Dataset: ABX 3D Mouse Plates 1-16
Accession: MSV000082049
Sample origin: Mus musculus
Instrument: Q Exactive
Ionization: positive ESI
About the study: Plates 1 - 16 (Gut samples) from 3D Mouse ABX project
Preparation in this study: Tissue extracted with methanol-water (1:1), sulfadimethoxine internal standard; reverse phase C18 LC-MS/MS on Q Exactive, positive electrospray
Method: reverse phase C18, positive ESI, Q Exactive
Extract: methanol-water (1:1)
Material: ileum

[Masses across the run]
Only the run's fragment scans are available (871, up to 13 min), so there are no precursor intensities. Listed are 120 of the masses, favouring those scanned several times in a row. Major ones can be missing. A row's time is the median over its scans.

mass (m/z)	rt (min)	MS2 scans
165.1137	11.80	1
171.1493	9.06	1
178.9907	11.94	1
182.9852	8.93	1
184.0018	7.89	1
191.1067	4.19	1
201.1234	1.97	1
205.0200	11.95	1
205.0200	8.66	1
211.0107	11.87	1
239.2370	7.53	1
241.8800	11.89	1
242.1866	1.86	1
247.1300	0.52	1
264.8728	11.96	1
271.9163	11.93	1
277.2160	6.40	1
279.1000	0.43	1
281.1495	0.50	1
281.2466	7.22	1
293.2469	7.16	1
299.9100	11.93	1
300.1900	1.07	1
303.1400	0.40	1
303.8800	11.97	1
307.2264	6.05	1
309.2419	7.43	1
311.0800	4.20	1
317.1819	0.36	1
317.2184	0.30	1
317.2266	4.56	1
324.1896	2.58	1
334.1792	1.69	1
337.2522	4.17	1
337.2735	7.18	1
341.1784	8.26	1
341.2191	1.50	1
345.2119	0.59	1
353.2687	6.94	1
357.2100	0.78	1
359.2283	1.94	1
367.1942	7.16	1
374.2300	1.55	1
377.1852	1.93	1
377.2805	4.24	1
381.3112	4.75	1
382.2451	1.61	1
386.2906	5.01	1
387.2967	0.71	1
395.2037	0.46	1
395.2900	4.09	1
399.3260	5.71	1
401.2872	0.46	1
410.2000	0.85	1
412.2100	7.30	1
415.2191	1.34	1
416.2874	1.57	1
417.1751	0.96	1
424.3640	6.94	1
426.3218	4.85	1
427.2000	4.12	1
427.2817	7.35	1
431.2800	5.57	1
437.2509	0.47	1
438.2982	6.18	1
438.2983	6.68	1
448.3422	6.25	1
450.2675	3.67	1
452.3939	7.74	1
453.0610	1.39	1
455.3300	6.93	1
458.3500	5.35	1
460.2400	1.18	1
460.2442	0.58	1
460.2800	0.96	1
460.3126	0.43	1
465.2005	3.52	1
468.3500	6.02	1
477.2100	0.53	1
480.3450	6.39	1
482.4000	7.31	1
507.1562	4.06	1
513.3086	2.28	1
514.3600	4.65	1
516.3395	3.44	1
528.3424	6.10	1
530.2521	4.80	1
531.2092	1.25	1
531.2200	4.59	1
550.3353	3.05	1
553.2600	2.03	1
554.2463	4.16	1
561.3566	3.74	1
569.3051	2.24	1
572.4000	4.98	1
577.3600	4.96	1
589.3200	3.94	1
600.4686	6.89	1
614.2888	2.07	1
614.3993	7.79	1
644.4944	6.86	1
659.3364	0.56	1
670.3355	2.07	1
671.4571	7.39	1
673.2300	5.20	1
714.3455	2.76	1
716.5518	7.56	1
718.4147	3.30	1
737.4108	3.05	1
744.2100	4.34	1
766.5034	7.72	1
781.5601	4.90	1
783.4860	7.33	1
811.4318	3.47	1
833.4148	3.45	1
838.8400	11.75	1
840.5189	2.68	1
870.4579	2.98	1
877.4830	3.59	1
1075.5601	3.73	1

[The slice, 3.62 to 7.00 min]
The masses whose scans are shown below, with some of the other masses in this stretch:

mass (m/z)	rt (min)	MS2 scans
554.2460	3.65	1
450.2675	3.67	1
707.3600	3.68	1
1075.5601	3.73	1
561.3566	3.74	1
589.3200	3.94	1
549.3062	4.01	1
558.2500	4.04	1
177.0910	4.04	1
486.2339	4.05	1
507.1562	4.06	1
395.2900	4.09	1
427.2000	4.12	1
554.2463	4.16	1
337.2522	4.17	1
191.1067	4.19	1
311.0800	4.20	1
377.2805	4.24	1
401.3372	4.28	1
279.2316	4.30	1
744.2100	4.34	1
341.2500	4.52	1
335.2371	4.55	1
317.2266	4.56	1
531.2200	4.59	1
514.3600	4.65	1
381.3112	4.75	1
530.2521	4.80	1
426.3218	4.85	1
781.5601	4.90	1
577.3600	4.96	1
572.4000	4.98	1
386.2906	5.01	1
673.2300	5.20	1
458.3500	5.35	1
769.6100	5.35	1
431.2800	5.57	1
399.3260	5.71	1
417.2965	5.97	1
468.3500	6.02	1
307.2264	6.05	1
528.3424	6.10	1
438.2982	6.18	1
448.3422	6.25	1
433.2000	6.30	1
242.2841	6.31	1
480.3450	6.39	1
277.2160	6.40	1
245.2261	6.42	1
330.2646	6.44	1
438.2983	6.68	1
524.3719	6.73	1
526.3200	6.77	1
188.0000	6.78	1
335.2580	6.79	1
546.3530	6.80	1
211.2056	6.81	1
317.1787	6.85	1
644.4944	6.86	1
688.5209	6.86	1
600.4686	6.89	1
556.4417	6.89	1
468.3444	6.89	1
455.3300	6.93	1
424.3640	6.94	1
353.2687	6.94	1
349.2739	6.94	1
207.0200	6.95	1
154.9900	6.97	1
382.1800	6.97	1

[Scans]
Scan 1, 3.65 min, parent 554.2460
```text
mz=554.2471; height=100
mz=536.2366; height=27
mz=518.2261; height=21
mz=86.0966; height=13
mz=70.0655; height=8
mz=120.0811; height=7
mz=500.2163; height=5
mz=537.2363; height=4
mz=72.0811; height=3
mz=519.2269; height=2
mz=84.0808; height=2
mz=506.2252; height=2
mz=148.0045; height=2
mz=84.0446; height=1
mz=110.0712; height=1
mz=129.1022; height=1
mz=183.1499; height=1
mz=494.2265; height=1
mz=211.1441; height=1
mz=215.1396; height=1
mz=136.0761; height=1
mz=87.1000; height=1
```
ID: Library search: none. No formula scored well. Mass differences fit H2O to 536.2366, 2 H2O to 518.2261, 3 H2O to 500.2163. By mass alone: 120.0811 C8H10N+, 86.0966 C5H12N+, 84.0808 C5H10N+, 72.0811 C4H10N+, 70.0655 C4H8N+. Possible markers: 120.0811 (phenylalanine immonium), 86.0966 (leucine or isoleucine immonium), 70.0655 (proline immonium).

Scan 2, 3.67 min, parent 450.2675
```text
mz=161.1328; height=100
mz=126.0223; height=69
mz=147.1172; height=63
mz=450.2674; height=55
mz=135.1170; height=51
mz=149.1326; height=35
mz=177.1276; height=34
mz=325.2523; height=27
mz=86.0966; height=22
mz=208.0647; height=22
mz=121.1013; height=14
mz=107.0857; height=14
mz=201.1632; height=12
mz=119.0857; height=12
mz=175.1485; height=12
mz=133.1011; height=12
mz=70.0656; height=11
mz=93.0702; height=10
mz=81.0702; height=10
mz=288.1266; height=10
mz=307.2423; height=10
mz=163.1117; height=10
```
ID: Tentatively CC(CC(=O)NCCS(=O)(=O)O)C1CCC2C3C(O)CC4CC(O)CCC4(C)C3CCC12C or a related isomer (C25H43NO6S, [M+H-2H2O]+). Estimated probability 0.68.
Fragment ions:
70.0656 C4H8N+
81.0702 C6H9+
86.0966 C5H12N+
93.0702 C7H9+
107.0857 C8H11+
119.0857 C9H11+
121.1013 C9H13+
126.0223 C2H8NO3S+
133.1011 C10H13+
135.1170 C10H15+
147.1172 C11H15+
149.1326 C11H17+
161.1328 C12H17+
163.1117 C11H15O+
175.1485 C13H19+
177.1276 C12H17O+
201.1632 C15H21+
208.0647 C7H14NO4S+
288.1266 C13H22NO4S+
307.2423 C23H31+
325.2523 C23H33O+
450.2674 C25H40NO4S+ (precursor)

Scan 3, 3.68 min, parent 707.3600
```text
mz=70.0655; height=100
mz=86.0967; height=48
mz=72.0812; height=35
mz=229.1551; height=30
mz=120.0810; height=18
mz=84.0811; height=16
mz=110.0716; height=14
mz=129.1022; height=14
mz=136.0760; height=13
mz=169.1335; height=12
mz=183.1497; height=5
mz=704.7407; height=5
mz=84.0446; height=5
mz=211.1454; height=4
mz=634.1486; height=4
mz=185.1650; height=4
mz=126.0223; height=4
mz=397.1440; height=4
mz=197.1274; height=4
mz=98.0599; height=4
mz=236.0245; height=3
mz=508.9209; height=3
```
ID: Ion formula probably C31H52N6NaO11+. Another ion of the same compound would help confirm this. Estimated probability 0.72.
Fragment ions:
70.0655 C4H8N+
72.0812 C4H10N+
84.0446 C4H6NO+
84.0811 C5H10N+
86.0967 C5H12N+
110.0716 C5H8N3+
120.0810 C8H10N+
136.0760 C8H10NO+
169.1335 C9H17N2O+
183.1497 C10H19N2O+
185.1650 C10H21N2O+
229.1551 C11H21N2O3+

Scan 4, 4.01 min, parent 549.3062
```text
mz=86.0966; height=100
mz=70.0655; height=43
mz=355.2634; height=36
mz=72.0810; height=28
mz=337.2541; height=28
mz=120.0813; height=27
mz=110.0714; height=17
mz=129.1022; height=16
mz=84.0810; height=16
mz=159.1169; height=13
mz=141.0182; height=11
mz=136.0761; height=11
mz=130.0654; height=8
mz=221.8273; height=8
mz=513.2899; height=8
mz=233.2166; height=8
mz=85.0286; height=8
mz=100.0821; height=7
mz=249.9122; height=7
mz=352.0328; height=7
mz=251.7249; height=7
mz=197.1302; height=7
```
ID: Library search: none. No formula scored well. By mass alone: 159.1169 C12H15+, 136.0761 C8H10NO+, 130.0654 C9H8N+, 120.0813 C8H10N+, 110.0714 C5H8N3+, 86.0966 C5H12N+, 85.0286 C4H5O2+, 84.0810 C5H10N+, 72.0810 C4H10N+, 70.0655 C4H8N+. Possible markers: 120.0813 (phenylalanine immonium), 110.0714 (histidine immonium), 86.0966 (leucine or isoleucine immonium).

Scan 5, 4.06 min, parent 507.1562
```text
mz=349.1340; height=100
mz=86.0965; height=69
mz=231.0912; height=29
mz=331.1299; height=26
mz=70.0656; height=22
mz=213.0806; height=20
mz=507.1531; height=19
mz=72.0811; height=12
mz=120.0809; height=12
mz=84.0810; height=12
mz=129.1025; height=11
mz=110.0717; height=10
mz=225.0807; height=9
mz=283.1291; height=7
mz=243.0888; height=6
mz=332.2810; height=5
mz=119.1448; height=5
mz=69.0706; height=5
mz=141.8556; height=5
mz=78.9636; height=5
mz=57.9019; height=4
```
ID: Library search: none. No formula scored well. By mass alone: 120.0809 C8H10N+, 86.0965 C5H12N+, 84.0810 C5H10N+, 72.0811 C4H10N+, 70.0656 C4H8N+, 69.0706 C5H9+. Possible markers: 86.0965 (leucine or isoleucine immonium), 70.0656 (proline immonium).

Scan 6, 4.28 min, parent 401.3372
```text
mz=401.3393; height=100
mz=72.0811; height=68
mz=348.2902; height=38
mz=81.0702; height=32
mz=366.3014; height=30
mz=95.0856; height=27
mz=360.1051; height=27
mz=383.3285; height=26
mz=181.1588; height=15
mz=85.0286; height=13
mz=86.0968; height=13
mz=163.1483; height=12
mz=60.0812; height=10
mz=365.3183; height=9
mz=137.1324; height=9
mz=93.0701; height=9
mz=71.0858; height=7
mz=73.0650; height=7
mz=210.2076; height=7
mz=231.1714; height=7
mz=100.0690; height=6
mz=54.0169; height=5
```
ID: Ion C22H45N2O4+, likely [M+H]+ of C22H44N2O4; structure open. Estimated probability 0.74.
Fragment ions:
60.0812 C3H10N+
71.0858 C5H11+
72.0811 C4H10N+
73.0650 C4H9O+
81.0702 C6H9+
85.0286 C4H5O2+
86.0968 C5H12N+
93.0701 C7H9+
95.0856 C7H11+
137.1324 C10H17+
163.1483 C12H19+
181.1588 C12H21O+
231.1714 C11H23N2O3+
348.2902 C22H38NO2+ (2 H2O + NH3 lost)
365.3183 C22H41N2O2+ (2 H2O lost)
366.3014 C22H40NO3+ (H2O + NH3 lost)
383.3285 C22H43N2O3+ (H2O lost)
401.3393 C22H45N2O4+ (precursor)

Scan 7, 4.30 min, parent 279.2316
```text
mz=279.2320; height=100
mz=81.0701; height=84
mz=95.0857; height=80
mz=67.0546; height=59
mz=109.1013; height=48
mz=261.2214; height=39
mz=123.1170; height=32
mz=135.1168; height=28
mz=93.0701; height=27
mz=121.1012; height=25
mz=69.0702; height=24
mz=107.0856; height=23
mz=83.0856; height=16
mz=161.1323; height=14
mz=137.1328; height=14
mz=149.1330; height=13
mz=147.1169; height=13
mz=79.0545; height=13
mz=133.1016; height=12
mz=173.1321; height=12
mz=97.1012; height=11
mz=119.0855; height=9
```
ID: The ion is C18H31O2+. Estimated probability 1.00.
Fragment ions:
67.0546 C5H7+
69.0702 C5H9+
79.0545 C6H7+
81.0701 C6H9+
83.0856 C6H11+
93.0701 C7H9+
95.0857 C7H11+
97.1012 C7H13+
107.0856 C8H11+
109.1013 C8H13+
119.0855 C9H11+
121.1012 C9H13+
123.1170 C9H15+
133.1016 C10H13+
135.1168 C10H15+
137.1328 C10H17+
147.1169 C11H15+
149.1330 C11H17+
161.1323 C12H17+
261.2214 C18H29O+ (H2O lost)
279.2320 C18H31O2+ (precursor)

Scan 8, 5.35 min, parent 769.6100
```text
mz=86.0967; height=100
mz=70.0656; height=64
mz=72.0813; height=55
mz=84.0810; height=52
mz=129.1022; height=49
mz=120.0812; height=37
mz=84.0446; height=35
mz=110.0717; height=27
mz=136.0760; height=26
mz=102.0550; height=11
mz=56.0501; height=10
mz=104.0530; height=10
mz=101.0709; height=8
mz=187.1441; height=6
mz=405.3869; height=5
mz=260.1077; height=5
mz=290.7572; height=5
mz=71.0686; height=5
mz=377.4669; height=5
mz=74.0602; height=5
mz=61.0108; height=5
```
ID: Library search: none. No formula scored well. By mass alone: 136.0760 C8H10NO+, 120.0812 C8H10N+, 102.0550 C4H8NO2+, 101.0709 C4H9N2O+, 86.0967 C5H12N+, 84.0810 C5H10N+, 84.0446 C4H6NO+, 74.0602 C3H8NO+, 72.0813 C4H10N+, 70.0656 C4H8N+, 56.0501 C3H6N+. Possible markers: 136.0760 (tyrosine immonium), 120.0812 (phenylalanine immonium), 86.0967 (leucine or isoleucine immonium).

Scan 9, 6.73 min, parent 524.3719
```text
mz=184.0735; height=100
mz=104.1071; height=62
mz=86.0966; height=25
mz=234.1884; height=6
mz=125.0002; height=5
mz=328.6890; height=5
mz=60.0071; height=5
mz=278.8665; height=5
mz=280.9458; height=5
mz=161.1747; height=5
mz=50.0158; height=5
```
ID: LPC 18:0, C26H54NO7P, [M+H]+; lysophosphatidylcholine by its class-specific fragments. The spectrum gives chain length, not branching or attachment site.
Fragment ions:
86.0966 C5H12N+
104.1071 C5H14NO+
125.0002 C2H6O4P+
184.0735 C5H15NO4P+

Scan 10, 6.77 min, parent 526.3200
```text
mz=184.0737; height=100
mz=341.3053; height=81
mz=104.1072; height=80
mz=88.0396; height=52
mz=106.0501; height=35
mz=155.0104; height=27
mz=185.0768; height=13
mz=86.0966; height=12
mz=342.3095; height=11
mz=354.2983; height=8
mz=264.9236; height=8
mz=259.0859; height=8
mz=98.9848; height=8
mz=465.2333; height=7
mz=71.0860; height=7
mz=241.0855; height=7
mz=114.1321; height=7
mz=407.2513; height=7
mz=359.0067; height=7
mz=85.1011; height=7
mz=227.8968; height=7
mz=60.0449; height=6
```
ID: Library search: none. No formula scored well. By mass alone: 106.0501 C3H8NO3+, 104.1072 C5H14NO+, 88.0396 C3H6NO2+, 86.0966 C5H12N+, 85.1011 C6H13+, 71.0860 C5H11+, 60.0449 C2H6NO+. Possible markers: 104.1072 (choline).

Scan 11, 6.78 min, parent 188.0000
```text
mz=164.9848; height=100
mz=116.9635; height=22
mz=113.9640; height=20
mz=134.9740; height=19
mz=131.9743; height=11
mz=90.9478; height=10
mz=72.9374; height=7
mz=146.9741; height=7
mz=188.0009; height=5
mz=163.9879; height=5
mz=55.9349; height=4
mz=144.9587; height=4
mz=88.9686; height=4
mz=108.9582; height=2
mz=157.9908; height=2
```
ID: Likely inorganic or metal-containing ion. Estimated probability 0.80.

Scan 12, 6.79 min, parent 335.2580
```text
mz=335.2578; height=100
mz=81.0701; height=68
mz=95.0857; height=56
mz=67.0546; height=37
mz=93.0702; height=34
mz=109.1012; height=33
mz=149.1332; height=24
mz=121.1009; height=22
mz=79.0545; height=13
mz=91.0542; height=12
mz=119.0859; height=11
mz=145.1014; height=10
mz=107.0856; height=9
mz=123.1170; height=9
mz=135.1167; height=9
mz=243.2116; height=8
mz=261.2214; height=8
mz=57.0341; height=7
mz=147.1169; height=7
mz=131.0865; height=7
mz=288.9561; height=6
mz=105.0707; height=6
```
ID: Tentatively the lipid MG 18:3 (C21H36O4, [M+H-H2O]+). Estimated probability 0.67.
Fragment ions:
57.0341 C3H5O+
67.0546 C5H7+
79.0545 C6H7+
81.0701 C6H9+
91.0542 C7H7+
93.0702 C7H9+
95.0857 C7H11+
105.0707 C8H9+
107.0856 C8H11+
109.1012 C8H13+
119.0859 C9H11+
121.1009 C9H13+
123.1170 C9H15+
131.0865 C10H11+
135.1167 C10H15+
145.1014 C11H13+
147.1169 C11H15+
149.1332 C11H17+
243.2116 C18H27+ (C3H8O3 lost)
261.2214 C18H29O+ (C3H6O2 lost)
335.2578 C21H35O3+ (precursor)

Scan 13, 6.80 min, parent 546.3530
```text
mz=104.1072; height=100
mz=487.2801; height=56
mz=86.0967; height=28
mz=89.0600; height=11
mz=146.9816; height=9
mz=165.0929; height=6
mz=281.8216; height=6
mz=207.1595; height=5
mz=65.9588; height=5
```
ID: Comes out with scan 9, and together they fit one molecule, C26H54NO7P, as [M+H]+ there and [M+Na]+ here. Tentatively the lipid LPC 18:0 (C26H54NO7P, [M+Na]+). Estimated probability 0.61.
Fragment ions:
86.0967 C5H12N+
104.1072 C5H14NO+
146.9816 C2H5NaO4P+
207.1595 C10H23O4+
487.2801 C23H45NaO7P+ (C3H9N lost)

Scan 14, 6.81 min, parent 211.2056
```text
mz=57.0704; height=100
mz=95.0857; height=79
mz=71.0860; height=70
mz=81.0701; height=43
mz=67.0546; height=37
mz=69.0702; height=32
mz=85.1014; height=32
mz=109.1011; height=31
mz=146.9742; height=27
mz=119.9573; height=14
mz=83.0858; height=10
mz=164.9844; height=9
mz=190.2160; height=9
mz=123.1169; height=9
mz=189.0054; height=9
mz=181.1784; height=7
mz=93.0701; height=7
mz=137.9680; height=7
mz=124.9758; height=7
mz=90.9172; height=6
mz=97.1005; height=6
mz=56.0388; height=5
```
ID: Tentatively Myristic acid, CCCCCCCCCCCCCC(=O)O or a related isomer (C14H28O2, [M+H-H2O]+). Estimated probability 0.66.
Fragment ions:
57.0704 C4H9+
67.0546 C5H7+
69.0702 C5H9+
71.0860 C5H11+
81.0701 C6H9+
83.0858 C6H11+
85.1014 C6H13+
93.0701 C7H9+
95.0857 C7H11+
97.1005 C7H13+
109.1011 C8H13+
123.1169 C9H15+ (C5H12O lost)

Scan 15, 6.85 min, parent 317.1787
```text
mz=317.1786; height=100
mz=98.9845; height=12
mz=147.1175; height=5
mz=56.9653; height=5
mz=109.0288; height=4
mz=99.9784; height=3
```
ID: Ion formula probably C17H25N4S+. A better scan would help confirm this.

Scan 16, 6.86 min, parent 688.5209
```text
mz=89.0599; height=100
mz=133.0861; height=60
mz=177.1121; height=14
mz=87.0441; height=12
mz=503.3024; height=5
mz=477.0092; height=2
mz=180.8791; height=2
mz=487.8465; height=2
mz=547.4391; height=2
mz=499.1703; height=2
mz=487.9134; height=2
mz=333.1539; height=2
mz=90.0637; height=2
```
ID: Ion C34H74NO12+, likely [M+NH4]+ of C34H70O12; structure open. Estimated probability 0.87.
Ranked candidates for C34H70O12 [M+NH4]+:
CCCCCCCCCCCCOCCOCCOCCOCCOCCOCCOCCOCCOCCOCCOCCO (36%)
CCCCCCCCCCC(C)OCCOCCOCCOCCOCCOCCOCCOCCOCCOCCOCCO (in silico) (4%)
something else (60%)
Fragment ions:
87.0441 C4H7O2+
89.0599 C4H9O2+
133.0861 C6H13O3+
177.1121 C8H17O4+

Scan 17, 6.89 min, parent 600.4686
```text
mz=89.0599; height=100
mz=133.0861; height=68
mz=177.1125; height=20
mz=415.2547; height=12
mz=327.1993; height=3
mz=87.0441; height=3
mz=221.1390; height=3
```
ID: Likely Polidocanol, CCCCCCCCCCCCOCCOCCOCCOCCOCCOCCOCCOCCOCCO or a close isomer (C30H62O10, [M+NH4]+). Estimated probability 0.86.
Fragment ions:
89.0599 C4H9O2+
133.0861 C6H13O3+
177.1125 C8H17O4+
415.2547 C18H39O10+

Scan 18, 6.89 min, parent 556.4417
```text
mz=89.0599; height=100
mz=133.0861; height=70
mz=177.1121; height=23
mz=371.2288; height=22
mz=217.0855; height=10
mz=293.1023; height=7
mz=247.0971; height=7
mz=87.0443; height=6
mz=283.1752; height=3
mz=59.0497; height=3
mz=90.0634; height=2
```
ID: Likely Octaethylene glycol monododecyl ether, CCCCCCCCCCCCOCCOCCOCCOCCOCCOCCOCCOCCO or a close isomer (C28H58O9, [M+NH4]+). Estimated probability 0.74.
Fragment ions:
87.0443 C4H7O2+
89.0599 C4H9O2+
133.0861 C6H13O3+
177.1121 C8H17O4+
371.2288 C16H35O9+

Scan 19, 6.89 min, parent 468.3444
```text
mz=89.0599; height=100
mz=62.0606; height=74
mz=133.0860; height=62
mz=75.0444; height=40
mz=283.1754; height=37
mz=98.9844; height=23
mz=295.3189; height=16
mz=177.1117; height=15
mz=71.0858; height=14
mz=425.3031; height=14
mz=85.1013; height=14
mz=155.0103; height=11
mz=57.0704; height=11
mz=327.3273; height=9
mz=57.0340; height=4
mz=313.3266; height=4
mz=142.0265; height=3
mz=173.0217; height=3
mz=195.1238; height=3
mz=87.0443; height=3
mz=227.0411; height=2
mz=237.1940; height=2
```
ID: Tentatively the lipid LPE O-18:0 (C23H50NO6P, [M+H]+). Estimated probability 0.58.
Fragment ions:
57.0340 C3H5O+
57.0704 C4H9+
62.0606 C2H8NO+
71.0858 C5H11+
75.0444 C3H7O2+
85.1013 C6H13+
98.9844 H4O4P+
155.0103 C3H8O5P+
327.3273 C21H43O2+
425.3031 C21H46O6P+ (C2H5N lost)

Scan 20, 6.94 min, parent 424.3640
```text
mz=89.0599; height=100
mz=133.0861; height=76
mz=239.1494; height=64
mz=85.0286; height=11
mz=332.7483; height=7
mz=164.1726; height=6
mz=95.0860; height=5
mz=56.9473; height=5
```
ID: Likely Laureth-5, CCCCCCCCCCCCOCCOCCOCCOCCOCCO or a close isomer (C22H46O6, [M+NH4]+). Estimated probability 0.76. Likely class: Organooxygen compounds.
Ranked candidates for C22H46O6 [M+NH4]+:
Laureth-5, CCCCCCCCCCCCOCCOCCOCCOCCOCCO (48%)
CCCCCCCCCCC(C)OCCOCCOCCOCCOCCO (17%)
CCCCCCCCCC(CC)OCCOCCOCCOCCOCCO (9%)
CCCCCCCC(CCCC)OCCOCCOCCOCCOCCO (4%)
something else (22%)
Fragment ions:
85.0286 C4H5O2+
95.0860 C7H11+
239.1494 C10H23O6+

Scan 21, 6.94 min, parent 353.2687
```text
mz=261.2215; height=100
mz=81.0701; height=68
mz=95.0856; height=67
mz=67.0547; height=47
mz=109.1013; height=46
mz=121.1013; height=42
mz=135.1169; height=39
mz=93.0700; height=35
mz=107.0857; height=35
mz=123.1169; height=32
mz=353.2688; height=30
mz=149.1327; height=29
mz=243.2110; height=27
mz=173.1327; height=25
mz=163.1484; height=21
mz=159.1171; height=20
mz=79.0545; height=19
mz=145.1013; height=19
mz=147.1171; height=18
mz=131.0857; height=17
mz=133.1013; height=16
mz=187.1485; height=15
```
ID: Tentatively the lipid MG 18:3 (C21H36O4, [M+H]+). Estimated probability 0.57.
Fragment ions:
67.0547 C5H7+
79.0545 C6H7+
81.0701 C6H9+
93.0700 C7H9+
95.0856 C7H11+
107.0857 C8H11+
109.1013 C8H13+
121.1013 C9H13+
123.1169 C9H15+
131.0857 C10H11+
133.1013 C10H13+
135.1169 C10H15+
145.1013 C11H13+
147.1171 C11H15+
149.1327 C11H17+
159.1171 C12H15+
163.1484 C12H19+
173.1327 C13H17+
187.1485 C14H19+
243.2110 C18H27+
261.2215 C18H29O+ (C3H8O3 lost)
353.2688 C21H37O4+ (precursor)

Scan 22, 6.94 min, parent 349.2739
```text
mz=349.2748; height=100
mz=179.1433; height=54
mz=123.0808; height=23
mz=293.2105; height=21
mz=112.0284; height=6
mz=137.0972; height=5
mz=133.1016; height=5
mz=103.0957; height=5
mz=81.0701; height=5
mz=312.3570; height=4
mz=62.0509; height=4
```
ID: Ion C22H37O3+, likely [M+H]+ of C22H36O3; structure open. Estimated probability 0.81.
Ranked candidates for C22H36O3 [M+H]+:
12,15-Epoxy-13,14-dimethyleicosa-10,12,14-trienoic acid, CCCCCc1oc(C=CCCCCCCCCC(=O)O)c(C)c1C (38%)
something else (62%)
Fragment ions:
81.0701 C6H9+
123.0808 C8H11O+
133.1016 C10H13+
137.0972 C9H13O+
179.1433 C12H19O+
293.2105 C18H29O3+ (C4H8 lost)
349.2748 C22H37O3+ (precursor)

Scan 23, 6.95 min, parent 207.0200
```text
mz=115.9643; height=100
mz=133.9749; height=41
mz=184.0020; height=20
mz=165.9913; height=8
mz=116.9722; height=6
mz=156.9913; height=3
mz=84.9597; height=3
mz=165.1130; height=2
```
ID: Likely inorganic or metal-containing ion. A better scan would help confirm this. Estimated probability 0.78.

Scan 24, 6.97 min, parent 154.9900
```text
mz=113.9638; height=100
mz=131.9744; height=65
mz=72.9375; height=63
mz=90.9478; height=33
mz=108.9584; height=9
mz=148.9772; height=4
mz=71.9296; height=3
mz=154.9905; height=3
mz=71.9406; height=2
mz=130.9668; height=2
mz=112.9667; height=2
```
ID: Likely inorganic or metal-containing ion. Estimated probability 0.80.

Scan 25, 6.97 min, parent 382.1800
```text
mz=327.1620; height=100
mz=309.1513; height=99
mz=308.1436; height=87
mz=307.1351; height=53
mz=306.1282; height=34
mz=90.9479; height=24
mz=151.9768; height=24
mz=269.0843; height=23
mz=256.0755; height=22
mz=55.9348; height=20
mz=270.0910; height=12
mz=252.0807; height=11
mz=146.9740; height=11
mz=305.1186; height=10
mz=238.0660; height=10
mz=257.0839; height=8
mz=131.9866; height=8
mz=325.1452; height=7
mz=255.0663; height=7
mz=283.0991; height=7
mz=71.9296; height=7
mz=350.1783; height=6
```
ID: Likely iron adduct ion: FeC16H37NO3Cl+. Estimated probability 0.69.

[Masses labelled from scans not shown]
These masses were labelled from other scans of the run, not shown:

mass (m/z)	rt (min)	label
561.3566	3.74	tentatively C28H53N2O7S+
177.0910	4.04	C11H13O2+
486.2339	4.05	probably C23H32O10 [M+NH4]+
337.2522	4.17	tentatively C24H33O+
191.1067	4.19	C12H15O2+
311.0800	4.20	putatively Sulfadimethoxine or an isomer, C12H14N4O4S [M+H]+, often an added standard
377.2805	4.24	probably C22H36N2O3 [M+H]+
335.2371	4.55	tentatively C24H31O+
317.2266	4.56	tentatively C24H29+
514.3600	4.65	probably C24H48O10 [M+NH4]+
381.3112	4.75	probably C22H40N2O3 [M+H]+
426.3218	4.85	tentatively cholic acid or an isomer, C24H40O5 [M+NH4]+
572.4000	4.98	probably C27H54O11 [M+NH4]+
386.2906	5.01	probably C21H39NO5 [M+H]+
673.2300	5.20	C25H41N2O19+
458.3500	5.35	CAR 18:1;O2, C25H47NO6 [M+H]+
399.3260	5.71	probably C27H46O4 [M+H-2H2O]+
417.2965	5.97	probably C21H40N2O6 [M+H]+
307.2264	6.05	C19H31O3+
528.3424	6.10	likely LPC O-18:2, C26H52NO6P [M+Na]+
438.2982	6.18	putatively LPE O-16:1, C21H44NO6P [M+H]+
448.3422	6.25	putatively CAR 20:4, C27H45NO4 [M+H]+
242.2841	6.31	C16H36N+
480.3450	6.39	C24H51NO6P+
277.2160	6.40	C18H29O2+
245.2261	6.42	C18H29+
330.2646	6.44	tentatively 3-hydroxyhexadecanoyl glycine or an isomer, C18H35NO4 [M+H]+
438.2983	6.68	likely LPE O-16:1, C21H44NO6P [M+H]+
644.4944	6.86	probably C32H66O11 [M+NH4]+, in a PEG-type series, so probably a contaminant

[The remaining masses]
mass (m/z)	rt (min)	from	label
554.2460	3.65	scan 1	no label
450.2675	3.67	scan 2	tentatively CC(CC(=O)NCCS(=O)(=O)O)C1CCC2C3C(O)CC4CC(O)CCC4(C)C3CCC12C or an isomer, C25H43NO6S [M+H-2H2O]+
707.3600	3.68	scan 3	tentatively C31H52N6NaO11+
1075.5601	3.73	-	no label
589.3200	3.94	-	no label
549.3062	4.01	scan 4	no label
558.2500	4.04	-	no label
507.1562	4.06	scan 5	no label
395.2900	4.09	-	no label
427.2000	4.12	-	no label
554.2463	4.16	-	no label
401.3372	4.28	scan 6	probably C22H44N2O4 [M+H]+
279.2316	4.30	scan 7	C18H31O2+
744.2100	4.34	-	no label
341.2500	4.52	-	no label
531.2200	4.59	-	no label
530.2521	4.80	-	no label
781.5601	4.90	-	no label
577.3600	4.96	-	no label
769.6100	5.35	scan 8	no label
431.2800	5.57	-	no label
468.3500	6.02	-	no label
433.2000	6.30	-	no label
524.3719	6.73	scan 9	LPC 18:0, C26H54NO7P [M+H]+
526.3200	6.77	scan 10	no label
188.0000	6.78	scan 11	probably an inorganic or metal-containing ion
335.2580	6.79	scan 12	tentatively MG 18:3, C21H36O4 [M+H-H2O]+
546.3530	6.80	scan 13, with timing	probably [M+Na]+ of the molecule that gives 524.3719 (LPC 18:0)
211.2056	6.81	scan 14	tentatively Myristic acid or an isomer, C14H28O2 [M+H-H2O]+
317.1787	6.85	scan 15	tentatively C17H25N4S+
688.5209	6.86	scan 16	probably C34H70O12 [M+NH4]+, in a PEG-type series, so probably a contaminant
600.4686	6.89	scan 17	likely Polidocanol or an isomer, C30H62O10 [M+NH4]+, usually a lab contaminant
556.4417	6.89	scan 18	likely Octaethylene glycol monododecyl ether or an isomer, C28H58O9 [M+NH4]+, usually a lab contaminant
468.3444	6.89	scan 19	tentatively LPE O-18:0, C23H50NO6P [M+H]+
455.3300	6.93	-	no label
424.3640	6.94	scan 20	likely Laureth-5 or an isomer, C22H46O6 [M+NH4]+, usually a lab contaminant
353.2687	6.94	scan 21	tentatively MG 18:3, C21H36O4 [M+H]+
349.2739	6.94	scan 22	probably C22H36O3 [M+H]+
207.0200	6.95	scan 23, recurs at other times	probably an inorganic or metal-containing ion (perhaps background, or a peak's tail)
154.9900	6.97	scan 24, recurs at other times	probably an inorganic or metal-containing ion (perhaps background, or a peak's tail)
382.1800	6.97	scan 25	probably an iron adduct ion

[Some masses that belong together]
- At 6.73 min, 2 masses probably come from one molecule, LPC 18:0 (C26H54NO7P): 524.3719 [M+H]+ and 546.3530 [M+Na]+.